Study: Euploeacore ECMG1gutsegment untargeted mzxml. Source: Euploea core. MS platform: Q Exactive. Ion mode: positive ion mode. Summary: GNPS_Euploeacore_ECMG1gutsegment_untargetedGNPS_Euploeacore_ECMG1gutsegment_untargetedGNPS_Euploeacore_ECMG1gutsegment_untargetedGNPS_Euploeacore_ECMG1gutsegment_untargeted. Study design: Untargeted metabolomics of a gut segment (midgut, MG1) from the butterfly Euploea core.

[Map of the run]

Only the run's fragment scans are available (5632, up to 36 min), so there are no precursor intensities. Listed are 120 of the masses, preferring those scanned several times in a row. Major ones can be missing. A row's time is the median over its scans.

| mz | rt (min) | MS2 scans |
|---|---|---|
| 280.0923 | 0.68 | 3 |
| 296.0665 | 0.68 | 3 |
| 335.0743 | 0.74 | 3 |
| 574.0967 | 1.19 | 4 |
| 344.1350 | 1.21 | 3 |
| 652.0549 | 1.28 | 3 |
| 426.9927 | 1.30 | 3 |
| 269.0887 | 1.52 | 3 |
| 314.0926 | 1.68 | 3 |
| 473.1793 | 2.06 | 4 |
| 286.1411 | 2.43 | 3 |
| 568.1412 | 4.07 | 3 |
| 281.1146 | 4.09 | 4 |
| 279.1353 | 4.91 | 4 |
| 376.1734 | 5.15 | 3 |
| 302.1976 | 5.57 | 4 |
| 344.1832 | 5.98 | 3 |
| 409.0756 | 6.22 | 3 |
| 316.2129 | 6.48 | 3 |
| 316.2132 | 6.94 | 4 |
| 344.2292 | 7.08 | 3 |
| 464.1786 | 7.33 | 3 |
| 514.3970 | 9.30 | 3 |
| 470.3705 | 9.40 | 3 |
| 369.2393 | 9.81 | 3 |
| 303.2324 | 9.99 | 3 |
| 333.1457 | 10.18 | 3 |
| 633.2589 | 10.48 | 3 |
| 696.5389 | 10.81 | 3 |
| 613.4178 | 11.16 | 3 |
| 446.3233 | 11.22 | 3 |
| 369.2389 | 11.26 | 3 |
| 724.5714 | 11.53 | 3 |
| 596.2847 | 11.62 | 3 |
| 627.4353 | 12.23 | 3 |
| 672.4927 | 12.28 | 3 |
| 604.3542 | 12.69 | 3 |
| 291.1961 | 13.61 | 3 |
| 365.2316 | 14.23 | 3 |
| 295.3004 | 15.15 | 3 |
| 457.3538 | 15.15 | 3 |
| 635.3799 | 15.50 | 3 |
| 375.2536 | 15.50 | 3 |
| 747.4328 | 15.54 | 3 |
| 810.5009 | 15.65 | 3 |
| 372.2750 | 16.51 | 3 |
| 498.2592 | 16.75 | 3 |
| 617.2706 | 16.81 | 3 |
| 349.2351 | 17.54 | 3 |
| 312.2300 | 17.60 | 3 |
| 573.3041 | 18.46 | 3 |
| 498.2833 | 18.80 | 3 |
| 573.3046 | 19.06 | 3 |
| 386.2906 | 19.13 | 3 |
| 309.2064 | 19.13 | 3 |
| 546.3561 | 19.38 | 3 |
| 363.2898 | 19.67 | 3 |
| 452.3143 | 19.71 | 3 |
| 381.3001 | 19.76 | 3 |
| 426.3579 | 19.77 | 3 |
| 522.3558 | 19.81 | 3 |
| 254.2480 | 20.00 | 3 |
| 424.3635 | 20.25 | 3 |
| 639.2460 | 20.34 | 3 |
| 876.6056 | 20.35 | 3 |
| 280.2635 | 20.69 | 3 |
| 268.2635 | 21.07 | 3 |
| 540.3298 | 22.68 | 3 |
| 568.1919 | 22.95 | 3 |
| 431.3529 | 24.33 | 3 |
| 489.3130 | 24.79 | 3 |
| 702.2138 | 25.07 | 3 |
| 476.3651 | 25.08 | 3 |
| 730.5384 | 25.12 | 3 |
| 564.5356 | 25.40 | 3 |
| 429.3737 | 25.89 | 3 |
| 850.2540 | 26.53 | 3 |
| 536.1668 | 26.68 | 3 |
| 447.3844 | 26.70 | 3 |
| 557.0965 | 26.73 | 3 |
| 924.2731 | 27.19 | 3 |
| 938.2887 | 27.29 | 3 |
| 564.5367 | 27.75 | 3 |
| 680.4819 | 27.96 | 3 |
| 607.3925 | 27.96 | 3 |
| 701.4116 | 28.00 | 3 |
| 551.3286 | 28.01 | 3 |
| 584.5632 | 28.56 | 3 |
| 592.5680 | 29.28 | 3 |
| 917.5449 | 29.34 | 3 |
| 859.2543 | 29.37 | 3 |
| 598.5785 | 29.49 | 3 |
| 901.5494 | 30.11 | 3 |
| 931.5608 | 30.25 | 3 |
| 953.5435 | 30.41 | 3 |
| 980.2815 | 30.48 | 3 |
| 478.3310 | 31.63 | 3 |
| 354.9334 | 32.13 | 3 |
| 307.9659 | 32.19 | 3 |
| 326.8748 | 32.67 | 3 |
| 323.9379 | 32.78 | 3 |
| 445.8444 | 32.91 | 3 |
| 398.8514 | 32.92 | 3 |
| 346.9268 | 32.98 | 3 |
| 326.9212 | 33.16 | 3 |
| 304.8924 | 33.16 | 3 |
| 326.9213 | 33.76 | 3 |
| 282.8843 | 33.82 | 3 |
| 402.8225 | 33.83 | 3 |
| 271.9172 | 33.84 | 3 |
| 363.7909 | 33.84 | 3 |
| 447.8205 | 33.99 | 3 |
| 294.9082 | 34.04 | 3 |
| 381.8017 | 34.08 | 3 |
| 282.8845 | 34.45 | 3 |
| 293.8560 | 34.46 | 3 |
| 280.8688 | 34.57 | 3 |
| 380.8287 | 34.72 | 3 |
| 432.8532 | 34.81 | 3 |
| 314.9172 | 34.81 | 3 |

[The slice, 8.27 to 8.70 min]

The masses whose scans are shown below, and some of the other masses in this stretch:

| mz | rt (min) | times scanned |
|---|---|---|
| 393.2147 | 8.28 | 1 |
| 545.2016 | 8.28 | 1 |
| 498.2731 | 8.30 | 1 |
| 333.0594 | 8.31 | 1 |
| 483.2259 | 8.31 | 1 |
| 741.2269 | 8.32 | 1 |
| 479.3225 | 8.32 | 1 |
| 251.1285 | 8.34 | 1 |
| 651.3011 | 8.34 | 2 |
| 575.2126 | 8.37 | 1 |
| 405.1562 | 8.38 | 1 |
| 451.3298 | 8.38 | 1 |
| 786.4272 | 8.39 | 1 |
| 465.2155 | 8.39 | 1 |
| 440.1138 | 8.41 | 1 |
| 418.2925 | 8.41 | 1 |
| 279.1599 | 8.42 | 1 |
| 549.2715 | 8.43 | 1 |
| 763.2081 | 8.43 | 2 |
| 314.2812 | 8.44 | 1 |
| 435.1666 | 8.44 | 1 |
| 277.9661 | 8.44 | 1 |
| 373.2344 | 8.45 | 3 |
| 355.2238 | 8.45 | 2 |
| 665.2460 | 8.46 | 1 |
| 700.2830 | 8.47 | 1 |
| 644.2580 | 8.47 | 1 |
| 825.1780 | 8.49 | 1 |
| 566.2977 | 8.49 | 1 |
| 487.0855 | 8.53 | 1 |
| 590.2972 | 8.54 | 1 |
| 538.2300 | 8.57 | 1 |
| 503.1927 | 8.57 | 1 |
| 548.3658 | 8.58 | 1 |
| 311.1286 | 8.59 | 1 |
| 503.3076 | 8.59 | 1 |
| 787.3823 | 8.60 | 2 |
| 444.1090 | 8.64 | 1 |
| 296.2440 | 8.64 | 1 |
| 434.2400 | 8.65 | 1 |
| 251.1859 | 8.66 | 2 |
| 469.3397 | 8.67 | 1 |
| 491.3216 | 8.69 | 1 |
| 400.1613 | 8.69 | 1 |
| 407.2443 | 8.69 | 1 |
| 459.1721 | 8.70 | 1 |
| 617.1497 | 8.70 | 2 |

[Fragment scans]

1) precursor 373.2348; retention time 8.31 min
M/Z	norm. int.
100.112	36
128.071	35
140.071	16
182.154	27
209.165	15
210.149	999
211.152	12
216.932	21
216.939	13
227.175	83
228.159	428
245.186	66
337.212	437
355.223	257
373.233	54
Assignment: Tentatively O=C(O)CCCCC(=O)NCCCCCCNC(=O)CCCCC(=O)O (C18H32N2O6, [M+H]+). Estimated probability 0.68.
Structure candidates for C18H32N2O6 [M+H]+, most likely first:
- O=C(O)CCCCC(=O)NCCCCCCNC(=O)CCCCC(=O)O: 0.68
- CC1(C)OC(=O)N(CCCCCCN2C(=O)OC(C)(C)C2(C)O)C1(C)O: 0.04
- other: 0.28
Peak assignments:
- 210.149 = C12H20NO2+
- 227.175 = C12H23N2O2+
- 228.159 = C12H22NO3+
- 245.186 = C12H25N2O3+
- 337.212 = C18H29N2O4+
- 355.223 = C18H31N2O5+
- 373.233 = C18H33N2O6+ (precursor)

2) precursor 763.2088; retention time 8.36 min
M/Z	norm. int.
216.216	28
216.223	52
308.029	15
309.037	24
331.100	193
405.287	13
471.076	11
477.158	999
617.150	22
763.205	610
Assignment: Clitorin, CC1OC(OCC2OC(Oc3c(-c4ccc(O)cc4)oc4cc(O)cc(O)c4c3=O)C(OC3OC(C)C(O)C(O)C3O)C(O)C2O)C(O)C(O)C1O or a close isomer (C33H40O19, [M+Na]+). Estimated probability 0.97.
Structure candidates for C33H40O19 [M+Na]+, most likely first:
- Clitorin, CC1OC(OCC2OC(Oc3c(-c4ccc(O)cc4)oc4cc(O)cc(O)c4c3=O)C(OC3OC(C)C(O)C(O)C3O)C(O)C2O)C(O)C(O)C1O: 0.22
- CC1OC(OCC2OC(Oc3c(-c4ccc(O)cc4)oc4cc(O)cc(O)c4c3=O)C(O)C(OC3OC(C)C(O)C(O)C3O)C2O)C(O)C(O)C1O: 0.09
- other: 0.69
Peak assignments:
- 331.100 = C12H20NaO9+
- 763.205 = C33H40NaO19+ (precursor)

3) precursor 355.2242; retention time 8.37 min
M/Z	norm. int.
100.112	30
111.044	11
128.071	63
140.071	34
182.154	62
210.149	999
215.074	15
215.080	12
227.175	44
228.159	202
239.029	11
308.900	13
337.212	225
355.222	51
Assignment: Likely formula C18H30N2O5 ([M+H]+, ion C18H31N2O5+). Estimated probability 0.70.
Peak assignments:
- 128.071 = C6H10NO2+
- 182.154 = C11H20NO+
- 210.149 = C12H20NO2+
- 227.175 = C12H23N2O2+
- 228.159 = C12H22NO3+
- 337.212 = C18H29N2O4+
- 355.222 = C18H31N2O5+ (precursor)

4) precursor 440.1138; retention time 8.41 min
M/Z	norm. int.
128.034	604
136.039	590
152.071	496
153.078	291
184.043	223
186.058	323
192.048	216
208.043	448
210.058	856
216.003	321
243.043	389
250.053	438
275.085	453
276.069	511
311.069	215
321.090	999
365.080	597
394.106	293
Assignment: Candidate ion formulas, none certain: C18H22N3O8S+ 0.52. Top candidate: [M+H]+ of C18H21N3O8S. If C18H22N3O8S+: fragment formulas: 394.106 C17H20N3O6S+, 365.080 C16H17N2O6S+, 321.090 C15H17N2O4S+, 311.069 C13H15N2O5S+, 276.069 C14H14NO3S+, 275.085 C14H15N2O2S+, 250.053 C12H12NO3S+, 210.058 C10H12NO2S+, 208.043 C10H10NO2S+, 192.048 C10H10NOS+, 186.058 C8H12NO2S+, 184.043 C8H10NO2S+, 152.071 C8H10NO2+, 136.039 C7H6NO2+, 128.034 C5H6NO3+. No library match.

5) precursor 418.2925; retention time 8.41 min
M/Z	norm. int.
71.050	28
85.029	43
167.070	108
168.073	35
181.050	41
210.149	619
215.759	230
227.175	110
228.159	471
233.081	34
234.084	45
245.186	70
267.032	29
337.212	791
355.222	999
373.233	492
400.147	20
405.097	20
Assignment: Ion formula probably C20H40N3O6+. Estimated probability 0.68.
Peak assignments:
- 85.029 = C4H5O2+
- 167.070 = C9H11O3+
- 181.050 = C9H9O4+
- 210.149 = C12H20NO2+
- 227.175 = C12H23N2O2+
- 228.159 = C12H22NO3+
- 245.186 = C12H25N2O3+
- 337.212 = C18H29N2O4+
- 355.222 = C18H31N2O5+
- 373.233 = C18H33N2O6+

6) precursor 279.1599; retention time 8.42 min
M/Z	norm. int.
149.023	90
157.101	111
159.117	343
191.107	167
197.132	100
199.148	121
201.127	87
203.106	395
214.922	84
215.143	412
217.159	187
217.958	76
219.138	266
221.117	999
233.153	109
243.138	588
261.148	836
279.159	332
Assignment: Likely formula C16H22O4 ([M+H]+, ion C16H23O4+). Estimated probability 0.90.
Peak assignments:
- 149.023 = C8H5O3+
- 157.101 = C12H13+
- 159.117 = C12H15+
- 191.107 = C12H15O2+
- 197.132 = C15H17+
- 199.148 = C15H19+
- 201.127 = C14H17O+
- 203.106 = C13H15O2+
- 215.143 = C15H19O+
- 217.159 = C15H21O+
- 219.138 = C14H19O2+
- 221.117 = C13H17O3+
- 233.153 = C15H21O2+
- 243.138 = C16H19O2+
- 261.148 = C16H21O3+
- 279.159 = C16H23O4+ (precursor)

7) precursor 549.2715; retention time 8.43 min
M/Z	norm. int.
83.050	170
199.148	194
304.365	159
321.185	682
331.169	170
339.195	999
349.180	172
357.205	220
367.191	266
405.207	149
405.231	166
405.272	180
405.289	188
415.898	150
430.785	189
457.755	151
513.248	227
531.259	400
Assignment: Ion formula probably C29H41O10+. Estimated probability 0.86. Likely class: Steroids and steroid derivatives.
Structure candidates, most likely first:
- Antialloside, CC1OC(OC2CCC3(C=O)C4CC(O)C5(C)C(C6=CC(=O)OC6)CCC5(O)C4CCC3(O)C2)C(O)C(O)C1O as [M+H-H2O]+: 0.11
- CC1CC(O)C2(O)OC3CC4(C=O)C(CCC5C4CCC4(C)C(C6=CC(=O)OC6)CC(O)C54O)CC3OC2O1 as [M+H]+: 0.04
- CC1CC(O)C2(O)OC3CC4(C=O)C(CCC5C4CCC4(C)C(O)(C6=CC(=O)OC6)CCC54O)CC3OC2O1 as [M+H]+: 0.03
- other: 0.82
Peak assignments:
- 83.050 = C5H7O+
- 199.148 = C15H19+
- 321.185 = C22H25O2+
- 339.195 = C22H27O3+
- 357.205 = C22H29O4+
- 367.191 = C23H27O4+
- 405.207 = C26H29O4+
- 513.248 = C29H37O8+
- 531.259 = C29H39O9+

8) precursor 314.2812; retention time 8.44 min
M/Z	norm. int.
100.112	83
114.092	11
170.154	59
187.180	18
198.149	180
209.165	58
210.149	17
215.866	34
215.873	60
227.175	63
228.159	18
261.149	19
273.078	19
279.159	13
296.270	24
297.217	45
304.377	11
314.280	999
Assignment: Likely formula C17H35N3O2 ([M+H]+, ion C17H36N3O2+). Estimated probability 0.81.
Structure candidates for C17H35N3O2 [M+H]+, most likely first:
- CCCCCNC(=O)CCCCC(=O)NCCCCCCN (in silico): 0.19
- other: 0.81
Peak assignments:
- 100.112 = C6H14N+
- 114.092 = C6H12NO+
- 170.154 = C10H20NO+
- 187.180 = C10H23N2O+
- 198.149 = C11H20NO2+
- 227.175 = C12H23N2O2+
- 296.270 = C17H34N3O+
- 314.280 = C17H36N3O2+ (precursor)

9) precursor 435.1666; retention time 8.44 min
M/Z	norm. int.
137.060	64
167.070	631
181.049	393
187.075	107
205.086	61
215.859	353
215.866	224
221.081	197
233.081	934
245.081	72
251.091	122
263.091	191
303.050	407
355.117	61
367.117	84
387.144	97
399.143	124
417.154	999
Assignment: Likely formula C22H26O9 ([M+H]+, ion C22H27O9+). Estimated probability 0.95. Likely class: Furanoid lignans.
Structure candidates for C22H26O9 [M+H]+, most likely first:
- Ciwujiatone, COc1cc(C(=O)C2COC(c3cc(OC)c(O)c(OC)c3)C2CO)cc(OC)c1O: 0.45
- COc1cc(C2OCC3C2COC3(O)c2cc(OC)c(O)c(OC)c2)cc(OC)c1O (in silico): 0.03
- other: 0.52
Peak assignments:
- 137.060 = C8H9O2+
- 167.070 = C9H11O3+
- 181.049 = C9H9O4+
- 187.075 = C12H11O2+
- 205.086 = C12H13O3+
- 221.081 = C12H13O4+
- 233.081 = C13H13O4+
- 245.081 = C14H13O4+
- 251.091 = C13H15O5+
- 263.091 = C14H15O5+
- 303.050 = C15H11O7+
- 355.117 = C20H19O6+
- 367.117 = C21H19O6+
- 387.144 = C21H23O7+
- 399.143 = C22H23O7+
- 417.154 = C22H25O8+

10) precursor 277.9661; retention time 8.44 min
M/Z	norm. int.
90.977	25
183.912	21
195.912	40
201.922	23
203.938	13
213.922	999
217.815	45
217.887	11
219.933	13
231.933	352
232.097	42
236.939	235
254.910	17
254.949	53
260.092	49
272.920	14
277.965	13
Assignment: Reads as inorganic or metal-containing ion. Estimated probability 0.80.

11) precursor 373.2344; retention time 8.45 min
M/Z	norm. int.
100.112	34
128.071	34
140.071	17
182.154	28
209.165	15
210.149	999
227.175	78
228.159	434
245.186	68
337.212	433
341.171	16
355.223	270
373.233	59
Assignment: Tentatively O=C(O)CCCCC(=O)NCCCCCCNC(=O)CCCCC(=O)O (C18H32N2O6, [M+H]+). Estimated probability 0.68.
Structure candidates for C18H32N2O6 [M+H]+, most likely first:
- O=C(O)CCCCC(=O)NCCCCCCNC(=O)CCCCC(=O)O: 0.68
- CC1(C)OC(=O)N(CCCCCCN2C(=O)OC(C)(C)C2(C)O)C1(C)O: 0.04
- other: 0.28
Peak assignments:
- 210.149 = C12H20NO2+
- 227.175 = C12H23N2O2+
- 228.159 = C12H22NO3+
- 245.186 = C12H25N2O3+
- 337.212 = C18H29N2O4+
- 355.223 = C18H31N2O5+
- 373.233 = C18H33N2O6+ (precursor)

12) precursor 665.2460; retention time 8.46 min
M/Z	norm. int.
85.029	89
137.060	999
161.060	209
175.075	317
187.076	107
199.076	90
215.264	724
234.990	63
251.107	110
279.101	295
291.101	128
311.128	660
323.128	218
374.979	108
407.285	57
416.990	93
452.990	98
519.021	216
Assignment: Ion formula C32H41O15+; adduct and structure open. Estimated probability 0.91.
Peak assignments:
- 85.029 = C4H5O2+
- 137.060 = C8H9O2+
- 161.060 = C10H9O2+
- 175.075 = C11H11O2+
- 187.076 = C12H11O2+
- 199.076 = C13H11O2+
- 251.107 = C17H15O2+
- 279.101 = C18H15O3+
- 291.101 = C19H15O3+
- 311.128 = C19H19O4+
- 323.128 = C20H19O4+

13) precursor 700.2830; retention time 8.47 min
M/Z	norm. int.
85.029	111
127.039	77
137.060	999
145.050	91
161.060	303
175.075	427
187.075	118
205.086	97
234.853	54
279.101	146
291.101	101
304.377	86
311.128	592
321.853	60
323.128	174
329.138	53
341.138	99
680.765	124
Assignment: Tentatively COc1cc(C2Oc3c(OC)cc(C=CCOC4OC(CO)C(O)C(O)C4O)cc3C2CO)ccc1OC1OC(CO)C(O)C(O)C1O or a related isomer (C32H42O16, [M+NH4]+). Estimated probability 0.52. Likely class: 2-arylbenzofuran flavonoids.
Peak assignments:
- 85.029 = C4H5O2+
- 127.039 = C6H7O3+
- 137.060 = C8H9O2+
- 145.050 = C6H9O4+
- 161.060 = C10H9O2+
- 175.075 = C11H11O2+
- 187.075 = C12H11O2+
- 205.086 = C12H13O3+
- 279.101 = C18H15O3+
- 291.101 = C19H15O3+
- 311.128 = C19H19O4+
- 323.128 = C20H19O4+
- 329.138 = C19H21O5+
- 341.138 = C20H21O5+

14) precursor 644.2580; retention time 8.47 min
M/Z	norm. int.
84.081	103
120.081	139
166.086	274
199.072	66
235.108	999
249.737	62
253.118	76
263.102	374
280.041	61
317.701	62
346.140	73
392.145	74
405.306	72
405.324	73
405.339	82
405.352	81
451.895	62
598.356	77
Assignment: Ion formula probably C30H38N5O11+. Estimated probability 0.65.
Peak assignments:
- 84.081 = C5H10N+
- 120.081 = C8H10N+
- 166.086 = C9H12NO2+
- 199.072 = C8H11N2O4+
- 235.108 = C12H15N2O3+
- 253.118 = C12H17N2O4+
- 263.102 = C13H15N2O4+
- 346.140 = C17H20N3O5+
- 392.145 = C18H22N3O7+

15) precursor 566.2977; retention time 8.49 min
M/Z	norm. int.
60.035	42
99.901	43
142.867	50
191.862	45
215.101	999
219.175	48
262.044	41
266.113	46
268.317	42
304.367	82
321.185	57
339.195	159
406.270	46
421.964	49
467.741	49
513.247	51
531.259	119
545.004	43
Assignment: Ion formula probably C29H44NO10+. This ion alone may not settle the call. Much of the strong signal is not assigned to this ion.

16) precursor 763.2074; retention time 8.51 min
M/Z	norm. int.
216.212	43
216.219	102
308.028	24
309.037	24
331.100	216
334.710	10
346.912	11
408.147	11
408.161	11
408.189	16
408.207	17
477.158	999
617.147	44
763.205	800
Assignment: Clitorin, CC1OC(OCC2OC(Oc3c(-c4ccc(O)cc4)oc4cc(O)cc(O)c4c3=O)C(OC3OC(C)C(O)C(O)C3O)C(O)C2O)C(O)C(O)C1O or a close isomer (C33H40O19, [M+Na]+). Estimated probability 0.96.
Structure candidates for C33H40O19 [M+Na]+, most likely first:
- Clitorin, CC1OC(OCC2OC(Oc3c(-c4ccc(O)cc4)oc4cc(O)cc(O)c4c3=O)C(OC3OC(C)C(O)C(O)C3O)C(O)C2O)C(O)C(O)C1O: 0.21
- CC1OC(OCC2OC(Oc3c(-c4ccc(O)cc4)oc4cc(O)cc(O)c4c3=O)C(O)C(OC3OC(C)C(O)C(O)C3O)C2O)C(O)C(O)C1O: 0.09
- other: 0.70
Peak assignments:
- 331.100 = C12H20NaO9+
- 617.147 = C27H30NaO15+
- 763.205 = C33H40NaO19+ (precursor)

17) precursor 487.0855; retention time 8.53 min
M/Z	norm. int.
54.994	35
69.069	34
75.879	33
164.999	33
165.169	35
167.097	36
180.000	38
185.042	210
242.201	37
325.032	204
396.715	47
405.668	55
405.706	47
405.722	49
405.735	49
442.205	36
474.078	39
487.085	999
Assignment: Mass differences fit C6H10O5 to 325.032. No formula scored well. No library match.

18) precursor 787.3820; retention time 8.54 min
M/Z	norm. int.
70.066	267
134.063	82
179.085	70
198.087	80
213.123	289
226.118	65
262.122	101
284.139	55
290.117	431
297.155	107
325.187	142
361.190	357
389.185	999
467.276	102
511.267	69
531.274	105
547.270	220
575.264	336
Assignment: Ion formula probably C37H55N8O9S+. Estimated probability 0.58.
Peak assignments:
- 70.066 = C4H8N+
- 134.063 = C5H12NOS+
- 179.085 = C6H15N2O2S+
- 198.087 = C8H12N3O3+
- 213.123 = C10H17N2O3+
- 226.118 = C10H16N3O3+

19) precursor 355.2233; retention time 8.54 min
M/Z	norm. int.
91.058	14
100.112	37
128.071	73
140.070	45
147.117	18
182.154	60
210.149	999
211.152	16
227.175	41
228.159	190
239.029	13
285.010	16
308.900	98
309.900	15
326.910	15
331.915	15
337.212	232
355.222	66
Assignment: Ion formula C18H31N2O5+; adduct and structure open. Estimated probability 0.99.
Peak assignments:
- 128.071 = C6H10NO2+
- 140.070 = C7H10NO2+
- 182.154 = C11H20NO+
- 210.149 = C12H20NO2+
- 227.175 = C12H23N2O2+
- 228.159 = C12H22NO3+
- 337.212 = C18H29N2O4+
- 355.222 = C18H31N2O5+ (precursor)

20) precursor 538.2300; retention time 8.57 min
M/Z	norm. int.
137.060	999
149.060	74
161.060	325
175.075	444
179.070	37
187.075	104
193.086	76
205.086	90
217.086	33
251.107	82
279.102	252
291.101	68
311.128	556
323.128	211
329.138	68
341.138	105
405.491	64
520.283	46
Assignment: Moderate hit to Dehydrodiconiferyl alcohol 4-O-beta-D-glucopyranoside, COc1cc(C2Oc3c(OC)cc(C=CCO)cc3C2CO)ccc1OC1OC(CO)C(O)C(O)C1O; C26H32O11 as [M+NH4]+. The formula is firmer than the structure.
Peak assignments:
- 137.060 = C8H9O2+
- 149.060 = C9H9O2+
- 161.060 = C10H9O2+
- 175.075 = C11H11O2+
- 187.075 = C12H11O2+
- 193.086 = C11H13O3+
- 205.086 = C12H13O3+
- 217.086 = C13H13O3+
- 251.107 = C17H15O2+
- 279.102 = C18H15O3+
- 291.101 = C19H15O3+
- 311.128 = C19H19O4+
- 329.138 = C19H21O5+
- 341.138 = C20H21O5+

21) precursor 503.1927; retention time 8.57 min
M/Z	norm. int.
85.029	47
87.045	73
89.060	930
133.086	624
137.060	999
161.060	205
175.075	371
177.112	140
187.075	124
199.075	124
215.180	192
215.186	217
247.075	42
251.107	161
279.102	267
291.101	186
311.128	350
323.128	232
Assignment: Ion formula C26H31O10+; adduct and structure open. Estimated probability 0.97.
Structure candidates for C26H32O11 [M+H-H2O]+, most likely first:
- Dehydrodiconiferyl alcohol 4-O-beta-D-glucopyranoside, COc1cc(C2Oc3c(OC)cc(C=CCO)cc3C2CO)ccc1OC1OC(CO)C(O)C(O)C1O: 0.29
- other: 0.71
Peak assignments:
- 85.029 = C4H5O2+
- 87.045 = C4H7O2+
- 89.060 = C4H9O2+
- 133.086 = C6H13O3+
- 137.060 = C8H9O2+
- 161.060 = C10H9O2+
- 175.075 = C11H11O2+
- 177.112 = C8H17O4+
- 187.075 = C12H11O2+
- 199.075 = C13H11O2+
- 215.180 = C16H23+
- 247.075 = C17H11O2+
- 251.107 = C17H15O2+
- 279.102 = C18H15O3+
- 291.101 = C19H15O3+
- 311.128 = C19H19O4+
- 323.128 = C20H19O4+

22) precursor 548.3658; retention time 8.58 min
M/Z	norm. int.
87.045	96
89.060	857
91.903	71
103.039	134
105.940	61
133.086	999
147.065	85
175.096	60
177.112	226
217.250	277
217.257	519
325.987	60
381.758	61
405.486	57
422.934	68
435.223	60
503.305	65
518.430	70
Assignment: Low-mass fragments fit 103.039 C4H7O3+, 89.060 C4H9O2+, 87.045 C4H7O2+. No formula scored well. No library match.

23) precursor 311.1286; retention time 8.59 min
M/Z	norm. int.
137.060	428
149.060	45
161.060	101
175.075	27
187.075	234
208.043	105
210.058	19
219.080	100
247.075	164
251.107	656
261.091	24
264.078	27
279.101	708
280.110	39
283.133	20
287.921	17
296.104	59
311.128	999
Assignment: Ion formula C19H19O4+; adduct and structure open. Possibly formed in the source. Estimated probability 0.99.
Peak assignments:
- 137.060 = C8H9O2+
- 149.060 = C9H9O2+
- 161.060 = C10H9O2+
- 187.075 = C12H11O2+
- 219.080 = C16H11O+
- 247.075 = C17H11O2+
- 251.107 = C17H15O2+
- 279.101 = C18H15O3+
- 311.128 = C19H19O4+ (precursor)

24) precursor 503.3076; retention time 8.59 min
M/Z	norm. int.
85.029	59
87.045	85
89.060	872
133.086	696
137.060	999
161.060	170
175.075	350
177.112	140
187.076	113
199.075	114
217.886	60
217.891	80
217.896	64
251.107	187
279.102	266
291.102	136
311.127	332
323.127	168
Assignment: Likely undecaethylene glycol, OCCOCCOCCOCCOCCOCCOCCOCCOCCOCCOCCO (C22H46O12, [M+H]+). Estimated probability 0.83. Likely class: Organooxygen compounds.
Structure candidates for C22H46O12 [M+H]+, most likely first:
- undecaethylene glycol, OCCOCCOCCOCCOCCOCCOCCOCCOCCOCCOCCO: 0.83
- other: 0.17
Peak assignments:
- 85.029 = C4H5O2+
- 87.045 = C4H7O2+
- 89.060 = C4H9O2+ (piece *CCOCCO)
- 133.086 = C6H13O3+ (piece *CCOCCOCCO)
- 137.060 = C8H9O2+
- 161.060 = C10H9O2+
- 175.075 = C11H11O2+
- 177.112 = C8H17O4+ (piece *CCOCCOCCOCCO)
- 187.076 = C12H11O2+
- 199.075 = C13H11O2+
- 251.107 = C17H15O2+

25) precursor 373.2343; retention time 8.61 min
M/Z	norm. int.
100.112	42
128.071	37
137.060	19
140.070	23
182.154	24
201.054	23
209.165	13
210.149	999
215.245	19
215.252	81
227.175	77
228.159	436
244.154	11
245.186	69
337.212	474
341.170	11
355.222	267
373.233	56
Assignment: Tentatively O=C(O)CCCCC(=O)NCCCCCCNC(=O)CCCCC(=O)O (C18H32N2O6, [M+H]+). Estimated probability 0.68.
Structure candidates for C18H32N2O6 [M+H]+, most likely first:
- O=C(O)CCCCC(=O)NCCCCCCNC(=O)CCCCC(=O)O: 0.68
- CC1(C)OC(=O)N(CCCCCCN2C(=O)OC(C)(C)C2(C)O)C1(C)O: 0.04
- other: 0.28
Peak assignments:
- 100.112 = C6H14N+
- 210.149 = C12H20NO2+
- 227.175 = C12H23N2O2+
- 228.159 = C12H22NO3+
- 245.186 = C12H25N2O3+
- 337.212 = C18H29N2O4+
- 355.222 = C18H31N2O5+
- 373.233 = C18H33N2O6+ (precursor)

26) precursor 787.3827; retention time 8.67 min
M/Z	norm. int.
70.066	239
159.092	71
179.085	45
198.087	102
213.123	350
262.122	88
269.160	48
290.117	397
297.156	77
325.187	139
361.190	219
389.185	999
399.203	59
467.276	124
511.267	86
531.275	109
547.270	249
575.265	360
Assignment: Ion formula probably C37H55N8O9S+. Estimated probability 0.58.
Peak assignments:
- 70.066 = C4H8N+
- 159.092 = C10H11N2+
- 198.087 = C8H12N3O3+

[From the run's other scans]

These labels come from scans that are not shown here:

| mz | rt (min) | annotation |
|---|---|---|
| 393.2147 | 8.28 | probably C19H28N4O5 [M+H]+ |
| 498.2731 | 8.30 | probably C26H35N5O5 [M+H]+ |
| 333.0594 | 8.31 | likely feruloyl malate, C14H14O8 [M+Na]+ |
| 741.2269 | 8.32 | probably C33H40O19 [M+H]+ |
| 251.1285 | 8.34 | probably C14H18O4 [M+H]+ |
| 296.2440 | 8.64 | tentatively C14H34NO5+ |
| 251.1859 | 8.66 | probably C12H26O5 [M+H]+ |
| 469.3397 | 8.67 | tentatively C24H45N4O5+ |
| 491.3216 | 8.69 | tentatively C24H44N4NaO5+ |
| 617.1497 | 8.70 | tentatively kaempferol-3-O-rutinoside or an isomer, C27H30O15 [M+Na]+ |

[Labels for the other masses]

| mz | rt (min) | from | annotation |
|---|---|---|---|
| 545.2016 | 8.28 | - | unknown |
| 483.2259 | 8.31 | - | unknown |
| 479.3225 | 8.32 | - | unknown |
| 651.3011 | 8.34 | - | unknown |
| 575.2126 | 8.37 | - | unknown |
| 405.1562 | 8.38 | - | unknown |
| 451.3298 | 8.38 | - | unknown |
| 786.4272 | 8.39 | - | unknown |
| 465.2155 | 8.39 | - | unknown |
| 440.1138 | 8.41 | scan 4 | unknown |
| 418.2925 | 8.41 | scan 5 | tentatively C20H40N3O6+ |
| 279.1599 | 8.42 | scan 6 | probably C16H22O4 [M+H]+ |
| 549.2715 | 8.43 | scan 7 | tentatively C29H41O10+ |
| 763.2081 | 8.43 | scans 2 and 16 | Clitorin or an isomer, C33H40O19 [M+Na]+ |
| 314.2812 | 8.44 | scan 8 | probably C17H35N3O2 [M+H]+ |
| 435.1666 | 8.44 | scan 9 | probably C22H26O9 [M+H]+ |
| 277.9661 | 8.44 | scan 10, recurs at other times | probably an inorganic or metal-containing ion (perhaps background, or a peak's tail) |
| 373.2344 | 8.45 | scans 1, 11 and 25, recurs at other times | tentatively O=C(O)CCCCC(=O)NCCCCCCNC(=O)CCCCC(=O)O, C18H32N2O6 [M+H]+, usually a lab contaminant (perhaps background, or a peak's tail) |
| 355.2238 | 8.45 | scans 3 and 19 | probably C18H30N2O5 [M+H]+ |
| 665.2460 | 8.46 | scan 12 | C32H41O15+ |
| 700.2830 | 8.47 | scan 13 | tentatively COc1cc(C2Oc3c(OC)cc(C=CCOC4OC(CO)C(O)C(O)C4O)cc3C2CO)ccc1OC1OC(CO)C(O)C(O)C1O or an isomer, C32H42O16 [M+NH4]+ |
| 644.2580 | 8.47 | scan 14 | tentatively C30H38N5O11+ |
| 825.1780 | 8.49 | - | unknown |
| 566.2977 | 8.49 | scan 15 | tentatively C29H44NO10+ (the spectrum may be mixed) |
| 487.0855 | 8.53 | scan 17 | unknown |
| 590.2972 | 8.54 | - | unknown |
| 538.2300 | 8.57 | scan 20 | tentatively Dehydrodiconiferyl alcohol 4-O-beta-D-glucopyranoside or an isomer, C26H32O11 [M+NH4]+ |
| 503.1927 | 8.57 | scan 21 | C26H31O10+ |
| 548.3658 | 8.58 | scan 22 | unknown |
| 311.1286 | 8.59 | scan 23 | C19H19O4+ |
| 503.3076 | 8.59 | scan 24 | likely undecaethylene glycol, C22H46O12 [M+H]+, usually a lab contaminant |
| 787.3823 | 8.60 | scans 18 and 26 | tentatively C37H55N8O9S+ |
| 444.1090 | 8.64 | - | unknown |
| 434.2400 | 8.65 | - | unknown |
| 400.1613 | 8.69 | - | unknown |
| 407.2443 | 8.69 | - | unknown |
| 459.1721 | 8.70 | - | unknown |